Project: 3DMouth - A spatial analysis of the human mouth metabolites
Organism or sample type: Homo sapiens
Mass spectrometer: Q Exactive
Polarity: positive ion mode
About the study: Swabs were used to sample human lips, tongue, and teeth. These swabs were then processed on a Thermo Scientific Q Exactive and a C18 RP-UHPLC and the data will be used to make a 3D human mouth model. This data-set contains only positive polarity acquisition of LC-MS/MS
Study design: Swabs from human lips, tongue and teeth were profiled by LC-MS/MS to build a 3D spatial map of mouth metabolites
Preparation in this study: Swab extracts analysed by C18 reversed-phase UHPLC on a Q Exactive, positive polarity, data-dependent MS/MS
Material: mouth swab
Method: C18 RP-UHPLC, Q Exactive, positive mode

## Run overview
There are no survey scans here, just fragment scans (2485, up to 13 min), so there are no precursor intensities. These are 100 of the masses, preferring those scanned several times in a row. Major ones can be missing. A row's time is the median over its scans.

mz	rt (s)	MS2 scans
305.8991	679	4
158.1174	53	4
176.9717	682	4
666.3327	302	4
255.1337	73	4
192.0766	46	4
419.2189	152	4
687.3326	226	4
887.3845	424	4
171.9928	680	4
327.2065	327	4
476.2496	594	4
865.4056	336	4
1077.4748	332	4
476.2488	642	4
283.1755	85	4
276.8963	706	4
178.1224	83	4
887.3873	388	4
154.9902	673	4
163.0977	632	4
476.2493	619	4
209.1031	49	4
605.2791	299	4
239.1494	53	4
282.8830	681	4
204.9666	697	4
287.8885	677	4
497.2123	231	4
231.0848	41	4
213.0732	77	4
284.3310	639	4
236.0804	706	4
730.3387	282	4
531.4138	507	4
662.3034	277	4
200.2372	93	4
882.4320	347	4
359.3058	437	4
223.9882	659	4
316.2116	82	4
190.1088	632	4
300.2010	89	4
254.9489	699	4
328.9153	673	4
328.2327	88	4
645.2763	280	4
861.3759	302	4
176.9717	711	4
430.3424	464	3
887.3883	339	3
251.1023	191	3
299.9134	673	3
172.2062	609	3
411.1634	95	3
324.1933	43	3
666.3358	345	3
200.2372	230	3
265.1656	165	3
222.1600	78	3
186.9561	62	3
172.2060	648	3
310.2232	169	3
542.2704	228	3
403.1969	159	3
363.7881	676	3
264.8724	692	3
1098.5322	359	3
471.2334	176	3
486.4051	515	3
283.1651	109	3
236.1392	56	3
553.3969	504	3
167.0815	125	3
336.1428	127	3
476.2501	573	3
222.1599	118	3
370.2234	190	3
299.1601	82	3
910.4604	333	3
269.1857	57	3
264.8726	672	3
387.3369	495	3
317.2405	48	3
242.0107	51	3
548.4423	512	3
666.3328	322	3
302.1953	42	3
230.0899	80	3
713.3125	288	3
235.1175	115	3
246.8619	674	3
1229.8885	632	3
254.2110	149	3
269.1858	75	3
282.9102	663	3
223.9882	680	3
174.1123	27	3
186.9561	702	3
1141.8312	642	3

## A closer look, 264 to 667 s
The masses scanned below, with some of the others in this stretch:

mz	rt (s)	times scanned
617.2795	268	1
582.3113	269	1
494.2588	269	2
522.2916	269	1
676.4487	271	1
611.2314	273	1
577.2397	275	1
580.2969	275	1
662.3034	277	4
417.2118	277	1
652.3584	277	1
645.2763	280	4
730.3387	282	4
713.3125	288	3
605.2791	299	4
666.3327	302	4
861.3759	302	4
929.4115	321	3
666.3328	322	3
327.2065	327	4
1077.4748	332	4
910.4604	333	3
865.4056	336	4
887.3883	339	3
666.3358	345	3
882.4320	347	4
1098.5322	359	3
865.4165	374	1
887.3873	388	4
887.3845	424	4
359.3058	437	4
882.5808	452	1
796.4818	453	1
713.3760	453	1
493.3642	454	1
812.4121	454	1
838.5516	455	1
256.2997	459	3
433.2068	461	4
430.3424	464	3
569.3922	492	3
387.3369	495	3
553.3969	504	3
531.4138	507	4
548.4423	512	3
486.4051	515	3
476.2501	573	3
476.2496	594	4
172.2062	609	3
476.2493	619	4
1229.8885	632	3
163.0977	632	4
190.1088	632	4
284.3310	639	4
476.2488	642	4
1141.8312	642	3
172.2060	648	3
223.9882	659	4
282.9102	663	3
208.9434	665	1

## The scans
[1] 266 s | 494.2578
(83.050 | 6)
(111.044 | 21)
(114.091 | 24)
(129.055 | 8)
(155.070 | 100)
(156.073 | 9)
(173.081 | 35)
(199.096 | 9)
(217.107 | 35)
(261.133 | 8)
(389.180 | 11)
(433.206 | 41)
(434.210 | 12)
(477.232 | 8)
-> Tentative composition C22H40NO11+.
Annotated peaks:
  477.232 C22H37O11+ loss of NH3
  433.206 C20H33O10+ loss of C2H7NO
  389.180 C18H29O9+ loss of C4H11NO2
  261.133 C12H21O6+
  217.107 C10H17O5+
  199.096 C10H15O4+
  129.055 C6H9O3+
  111.044 C6H7O2+
  83.050 C5H7O+

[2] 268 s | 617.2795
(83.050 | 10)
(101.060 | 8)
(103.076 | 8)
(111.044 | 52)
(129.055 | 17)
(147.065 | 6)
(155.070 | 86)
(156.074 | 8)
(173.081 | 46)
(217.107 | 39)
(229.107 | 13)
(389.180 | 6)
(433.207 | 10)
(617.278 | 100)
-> Ion C27H46NaO14+, likely [M+Na]+ of C27H46O14; structure open. This ion alone may not settle the call.
Annotated peaks:
  617.278 C27H46NaO14+ (precursor)
  147.065 C6H11O4+
  129.055 C6H9O3+
  111.044 C6H7O2+
  103.076 C5H11O2+
  101.060 C5H9O2+
  83.050 C5H7O+

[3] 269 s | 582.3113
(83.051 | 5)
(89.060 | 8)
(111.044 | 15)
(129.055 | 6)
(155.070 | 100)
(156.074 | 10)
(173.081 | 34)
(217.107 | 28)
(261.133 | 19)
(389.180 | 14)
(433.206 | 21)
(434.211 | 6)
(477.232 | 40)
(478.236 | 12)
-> Tentative composition C26H48NO13+.
Annotated peaks:
  477.232 C22H37O11+ loss of C4H11NO2
  433.206 C20H33O10+ loss of C6H15NO3
  389.180 C18H29O9+ loss of C8H19NO4
  261.133 C12H21O6+
  217.107 C10H17O5+
  129.055 C6H9O3+
  111.044 C6H7O2+
  89.060 C4H9O2+
  83.051 C5H7O+

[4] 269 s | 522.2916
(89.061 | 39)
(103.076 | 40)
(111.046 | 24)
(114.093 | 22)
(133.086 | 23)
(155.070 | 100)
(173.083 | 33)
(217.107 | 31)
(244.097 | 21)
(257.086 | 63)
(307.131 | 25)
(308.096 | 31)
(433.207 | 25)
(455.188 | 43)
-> Tentative composition C24H44NO11+. The call may need more than this one scan.
Annotated peaks:
  433.207 C20H33O10+ loss of C4H11NO
  308.096 C11H18NO9+
  257.086 C8H17O9+
  244.097 C14H14NO3+
  217.107 C10H17O5+
  133.086 C6H13O3+
  111.046 C6H7O2+
  103.076 C5H11O2+
  89.061 C4H9O2+

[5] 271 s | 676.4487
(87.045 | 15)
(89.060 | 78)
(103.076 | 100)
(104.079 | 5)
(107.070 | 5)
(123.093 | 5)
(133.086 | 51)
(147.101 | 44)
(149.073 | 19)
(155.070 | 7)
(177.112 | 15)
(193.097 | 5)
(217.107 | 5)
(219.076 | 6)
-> Ion C31H66NO14+, likely [M+NH4]+ of C31H62O14; structure open.
Annotated peaks:
  217.107 C10H17O5+
  177.112 C8H17O4+
  147.101 C7H15O3+
  133.086 C6H13O3+
  107.070 C4H11O3+
  103.076 C5H11O2+
  89.060 C4H9O2+
  87.045 C4H7O2+

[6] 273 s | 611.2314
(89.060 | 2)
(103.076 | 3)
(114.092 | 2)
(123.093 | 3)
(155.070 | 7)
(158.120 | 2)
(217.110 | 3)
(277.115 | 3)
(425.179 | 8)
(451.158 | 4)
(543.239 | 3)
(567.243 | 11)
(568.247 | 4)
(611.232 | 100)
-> Precursor loses CO2 to 567.243. Low-mass fragments fit 123.093 C7H11N2+, 89.060 C4H9O2+. Possible markers: 89.060 (polyethylene glycol unit). Formula candidates: C24H39N2O16+ 0.11.

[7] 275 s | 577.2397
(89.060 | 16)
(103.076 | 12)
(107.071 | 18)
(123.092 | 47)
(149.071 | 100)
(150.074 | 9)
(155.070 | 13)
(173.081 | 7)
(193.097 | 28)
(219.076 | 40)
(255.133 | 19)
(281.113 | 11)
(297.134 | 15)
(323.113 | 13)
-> Low-mass fragments fit 107.071 C4H11O3+, 89.060 C4H9O2+. Possible markers: 89.060 (polyethylene glycol unit).

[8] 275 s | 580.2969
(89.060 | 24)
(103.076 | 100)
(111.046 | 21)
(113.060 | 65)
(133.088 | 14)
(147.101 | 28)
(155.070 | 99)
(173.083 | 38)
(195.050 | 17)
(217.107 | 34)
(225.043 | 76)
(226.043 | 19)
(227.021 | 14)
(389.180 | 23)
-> Low-mass fragments fit 89.060 C4H9O2+. Possible markers: 89.060 (polyethylene glycol unit).

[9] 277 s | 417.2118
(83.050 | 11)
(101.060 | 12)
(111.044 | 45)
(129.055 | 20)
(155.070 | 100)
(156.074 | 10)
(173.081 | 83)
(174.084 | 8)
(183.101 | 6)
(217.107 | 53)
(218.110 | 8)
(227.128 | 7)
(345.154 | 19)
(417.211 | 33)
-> Ion C20H33O9+, likely [M+H]+ of C20H32O9; structure open.
Annotated peaks:
  417.211 C20H33O9+ (precursor)
  345.154 C16H25O8+ loss of C4H8O
  227.128 C12H19O4+ loss of C8H14O5
  217.107 C10H17O5+
  183.101 C10H15O3+
  129.055 C6H9O3+
  111.044 C6H7O2+
  101.060 C5H9O2+
  83.050 C5H7O+
Ranked candidates for C20H32O9 [M+H]+:
  O=C1CCCCC(=O)OCCOCCOC(=O)CCCCC(=O)OCCCCO1 (in silico), p=0.12
  CC1CCOC(=O)CCCCC(=O)OCCOCCOC(=O)CCCCC(=O)O1 (in silico), p=0.03
  other, p=0.85

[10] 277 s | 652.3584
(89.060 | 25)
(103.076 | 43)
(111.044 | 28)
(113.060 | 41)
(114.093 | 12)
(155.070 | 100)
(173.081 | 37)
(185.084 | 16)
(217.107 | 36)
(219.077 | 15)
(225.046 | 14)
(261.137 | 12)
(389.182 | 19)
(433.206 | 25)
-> Low-mass fragments fit 114.093 C6H12NO+, 89.060 C4H9O2+. Possible markers: 89.060 (polyethylene glycol unit).

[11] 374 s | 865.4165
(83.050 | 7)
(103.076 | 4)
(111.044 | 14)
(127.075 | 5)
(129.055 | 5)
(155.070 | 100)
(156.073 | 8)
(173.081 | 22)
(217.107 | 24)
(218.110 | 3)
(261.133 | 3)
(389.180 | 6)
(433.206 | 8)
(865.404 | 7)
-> Tentative composition C40H65O20+.
Annotated peaks:
  865.404 C40H65O20+ (precursor)
  217.107 C10H17O5+
  129.055 C6H9O3+
  127.075 C7H11O2+
  111.044 C6H7O2+
  83.050 C5H7O+

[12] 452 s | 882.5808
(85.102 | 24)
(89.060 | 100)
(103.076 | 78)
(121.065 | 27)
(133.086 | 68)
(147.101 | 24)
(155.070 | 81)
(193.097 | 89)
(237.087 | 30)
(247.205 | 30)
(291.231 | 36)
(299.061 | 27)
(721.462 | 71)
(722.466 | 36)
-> Tentative composition C44H84NO16+.
Annotated peaks:
  722.466 C36H68NO13+ loss of C8H16O3
  721.462 C33H69O16+ loss of C11H15N
  299.061 C9H15O11+
  291.231 C19H31O2+
  247.205 C17H27O+
  147.101 C7H15O3+
  133.086 C6H13O3+
  121.065 C8H9O+
  103.076 C5H11O2+
  89.060 C4H9O2+
  85.102 C6H13+

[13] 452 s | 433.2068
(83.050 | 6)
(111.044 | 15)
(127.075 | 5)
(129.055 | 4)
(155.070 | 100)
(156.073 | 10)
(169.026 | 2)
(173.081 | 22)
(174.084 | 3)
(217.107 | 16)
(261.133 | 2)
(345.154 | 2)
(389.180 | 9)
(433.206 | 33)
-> [M+H]+ of C20H32O10; best candidate, uncertain: 1,4,7,14,17,20-hexaoxacyclohexacosane-8,13,21,26-tetrone, O=C1CCCCC(=O)OCCOCCOC(=O)CCCCC(=O)OCCOCCO1. Class: Carboxylic acids and derivatives.
Annotated peaks:
  433.206 C20H33O10+ (precursor)
  389.180 C18H29O9+ loss of C2H4O
  217.107 C10H17O5+
  129.055 C6H9O3+
  127.075 C7H11O2+
  111.044 C6H7O2+
  83.050 C5H7O+
Ranked candidates for C20H32O10 [M+H]+:
  1,4,7,14,17,20-hexaoxacyclohexacosane-8,13,21,26-tetrone, O=C1CCCCC(=O)OCCOCCOC(=O)CCCCC(=O)OCCOCCO1, p=0.67
  other, p=0.33

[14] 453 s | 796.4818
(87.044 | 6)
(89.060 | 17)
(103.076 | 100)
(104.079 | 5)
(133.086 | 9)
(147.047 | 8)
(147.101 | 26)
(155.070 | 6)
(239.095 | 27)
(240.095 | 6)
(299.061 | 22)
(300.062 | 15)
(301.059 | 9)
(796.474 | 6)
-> Tentative composition C35H74NO18+. A better scan would help confirm this.
Annotated peaks:
  299.061 C9H15O11+
  147.101 C7H15O3+
  133.086 C6H13O3+
  103.076 C5H11O2+
  89.060 C4H9O2+
  87.044 C4H7O2+

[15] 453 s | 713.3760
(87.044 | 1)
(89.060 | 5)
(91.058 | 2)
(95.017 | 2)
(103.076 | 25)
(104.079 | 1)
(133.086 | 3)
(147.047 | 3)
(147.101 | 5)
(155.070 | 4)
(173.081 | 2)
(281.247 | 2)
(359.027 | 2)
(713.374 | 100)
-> Low-mass fragments fit 89.060 C4H9O2+, 87.044 C4H7O2+. Possible markers: 89.060 (polyethylene glycol unit).

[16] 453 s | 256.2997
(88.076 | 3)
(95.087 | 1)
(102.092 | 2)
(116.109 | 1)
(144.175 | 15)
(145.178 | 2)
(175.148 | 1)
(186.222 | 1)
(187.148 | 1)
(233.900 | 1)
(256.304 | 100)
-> Low-mass fragments fit 144.175 C9H22N+. Formula candidates: C17H38N+ 0.49.

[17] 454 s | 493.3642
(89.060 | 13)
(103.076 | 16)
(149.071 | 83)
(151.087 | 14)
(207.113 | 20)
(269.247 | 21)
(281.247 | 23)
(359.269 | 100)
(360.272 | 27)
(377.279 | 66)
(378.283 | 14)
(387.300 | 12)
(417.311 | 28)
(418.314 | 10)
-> Ion C28H49N2O5+, likely [M+H]+ of C28H48N2O5; structure open.
Annotated peaks:
  417.311 C25H41N2O3+ loss of C3H8O2
  387.300 C24H39N2O2+ loss of C4H10O3
  377.279 C22H37N2O3+ loss of C6H12O2
  359.269 C22H35N2O2+ loss of C6H14O3
  281.247 C18H33O2+
  269.247 C17H33O2+
  207.113 C11H15N2O2+
  151.087 C8H11N2O+
  149.071 C8H9N2O+
  103.076 C5H11O2+

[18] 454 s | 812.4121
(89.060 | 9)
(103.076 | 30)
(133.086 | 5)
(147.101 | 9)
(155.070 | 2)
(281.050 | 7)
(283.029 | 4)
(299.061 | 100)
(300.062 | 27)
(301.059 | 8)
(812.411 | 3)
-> Reads as siloxane background ion.

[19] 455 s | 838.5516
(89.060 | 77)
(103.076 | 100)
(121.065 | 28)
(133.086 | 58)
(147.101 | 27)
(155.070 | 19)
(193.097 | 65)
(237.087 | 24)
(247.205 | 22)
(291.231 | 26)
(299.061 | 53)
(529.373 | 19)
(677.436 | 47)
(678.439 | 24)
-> Tentative composition C42H80NO15+.
Annotated peaks:
  678.439 C34H64NO12+ loss of C8H16O3
  677.436 C31H65O15+ loss of C11H15N
  529.373 C29H53O8+
  299.061 C9H15O11+
  291.231 C19H31O2+
  247.205 C17H27O+
  147.101 C7H15O3+
  133.086 C6H13O3+
  121.065 C8H9O+
  103.076 C5H11O2+
  89.060 C4H9O2+

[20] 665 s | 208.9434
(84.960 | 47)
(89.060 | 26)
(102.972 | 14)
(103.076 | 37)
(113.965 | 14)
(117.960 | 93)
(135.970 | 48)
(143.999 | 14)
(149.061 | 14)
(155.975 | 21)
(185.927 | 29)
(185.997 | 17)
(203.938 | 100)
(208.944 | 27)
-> Reads as inorganic or metal-containing ion.

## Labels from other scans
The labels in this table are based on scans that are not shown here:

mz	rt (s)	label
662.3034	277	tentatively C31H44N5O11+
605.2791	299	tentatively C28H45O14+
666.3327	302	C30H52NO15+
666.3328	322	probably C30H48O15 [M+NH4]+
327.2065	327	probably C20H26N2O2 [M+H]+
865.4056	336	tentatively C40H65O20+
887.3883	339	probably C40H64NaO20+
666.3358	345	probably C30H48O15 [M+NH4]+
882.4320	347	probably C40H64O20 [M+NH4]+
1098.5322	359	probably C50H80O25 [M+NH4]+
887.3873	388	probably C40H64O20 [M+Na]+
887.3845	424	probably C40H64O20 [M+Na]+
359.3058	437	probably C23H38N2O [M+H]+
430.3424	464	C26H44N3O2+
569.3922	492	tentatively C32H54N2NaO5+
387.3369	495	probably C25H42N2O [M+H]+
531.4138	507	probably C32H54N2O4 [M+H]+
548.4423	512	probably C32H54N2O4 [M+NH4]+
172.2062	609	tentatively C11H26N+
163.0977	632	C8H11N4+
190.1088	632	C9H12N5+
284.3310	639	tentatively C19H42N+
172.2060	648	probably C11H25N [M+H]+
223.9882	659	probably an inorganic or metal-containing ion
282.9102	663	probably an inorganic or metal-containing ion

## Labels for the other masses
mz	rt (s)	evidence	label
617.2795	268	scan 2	probably C27H46O14 [M+Na]+
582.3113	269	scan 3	tentatively C26H48NO13+
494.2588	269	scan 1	tentatively C22H40NO11+
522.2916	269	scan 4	tentatively C24H44NO11+
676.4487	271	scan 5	probably C31H62O14 [M+NH4]+
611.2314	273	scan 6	no label
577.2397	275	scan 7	no label
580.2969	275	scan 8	no label
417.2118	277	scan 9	probably C20H32O9 [M+H]+
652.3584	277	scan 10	no label
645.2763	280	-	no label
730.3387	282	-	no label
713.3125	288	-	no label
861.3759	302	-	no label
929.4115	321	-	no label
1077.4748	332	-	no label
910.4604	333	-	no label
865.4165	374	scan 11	tentatively C40H65O20+
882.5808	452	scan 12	tentatively C44H84NO16+
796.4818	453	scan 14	tentatively C35H74NO18+
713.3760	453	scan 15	no label
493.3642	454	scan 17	probably C28H48N2O5 [M+H]+
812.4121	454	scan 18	probably a siloxane background ion, in a PEG-type series, so probably a contaminant
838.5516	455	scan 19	tentatively C42H80NO15+
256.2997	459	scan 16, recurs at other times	no label (perhaps background, or a peak's tail)
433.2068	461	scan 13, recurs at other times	tentatively 1,4,7,14,17,20-hexaoxacyclohexacosane-8,13,21,26-tetrone, C20H32O10 [M+H]+, usually a lab contaminant (perhaps background, or a peak's tail)
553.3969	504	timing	probably [M+Na]+ of the molecule that gives 531.4138 (C32H54N2O4)
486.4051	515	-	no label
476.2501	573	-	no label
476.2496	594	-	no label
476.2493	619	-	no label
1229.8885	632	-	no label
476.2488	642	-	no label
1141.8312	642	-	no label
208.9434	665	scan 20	probably an inorganic or metal-containing ion

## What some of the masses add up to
- At 507 s, 2 masses probably come from one molecule, C32H54N2O4: 531.4138 [M+H]+ and 553.3969 [M+Na]+.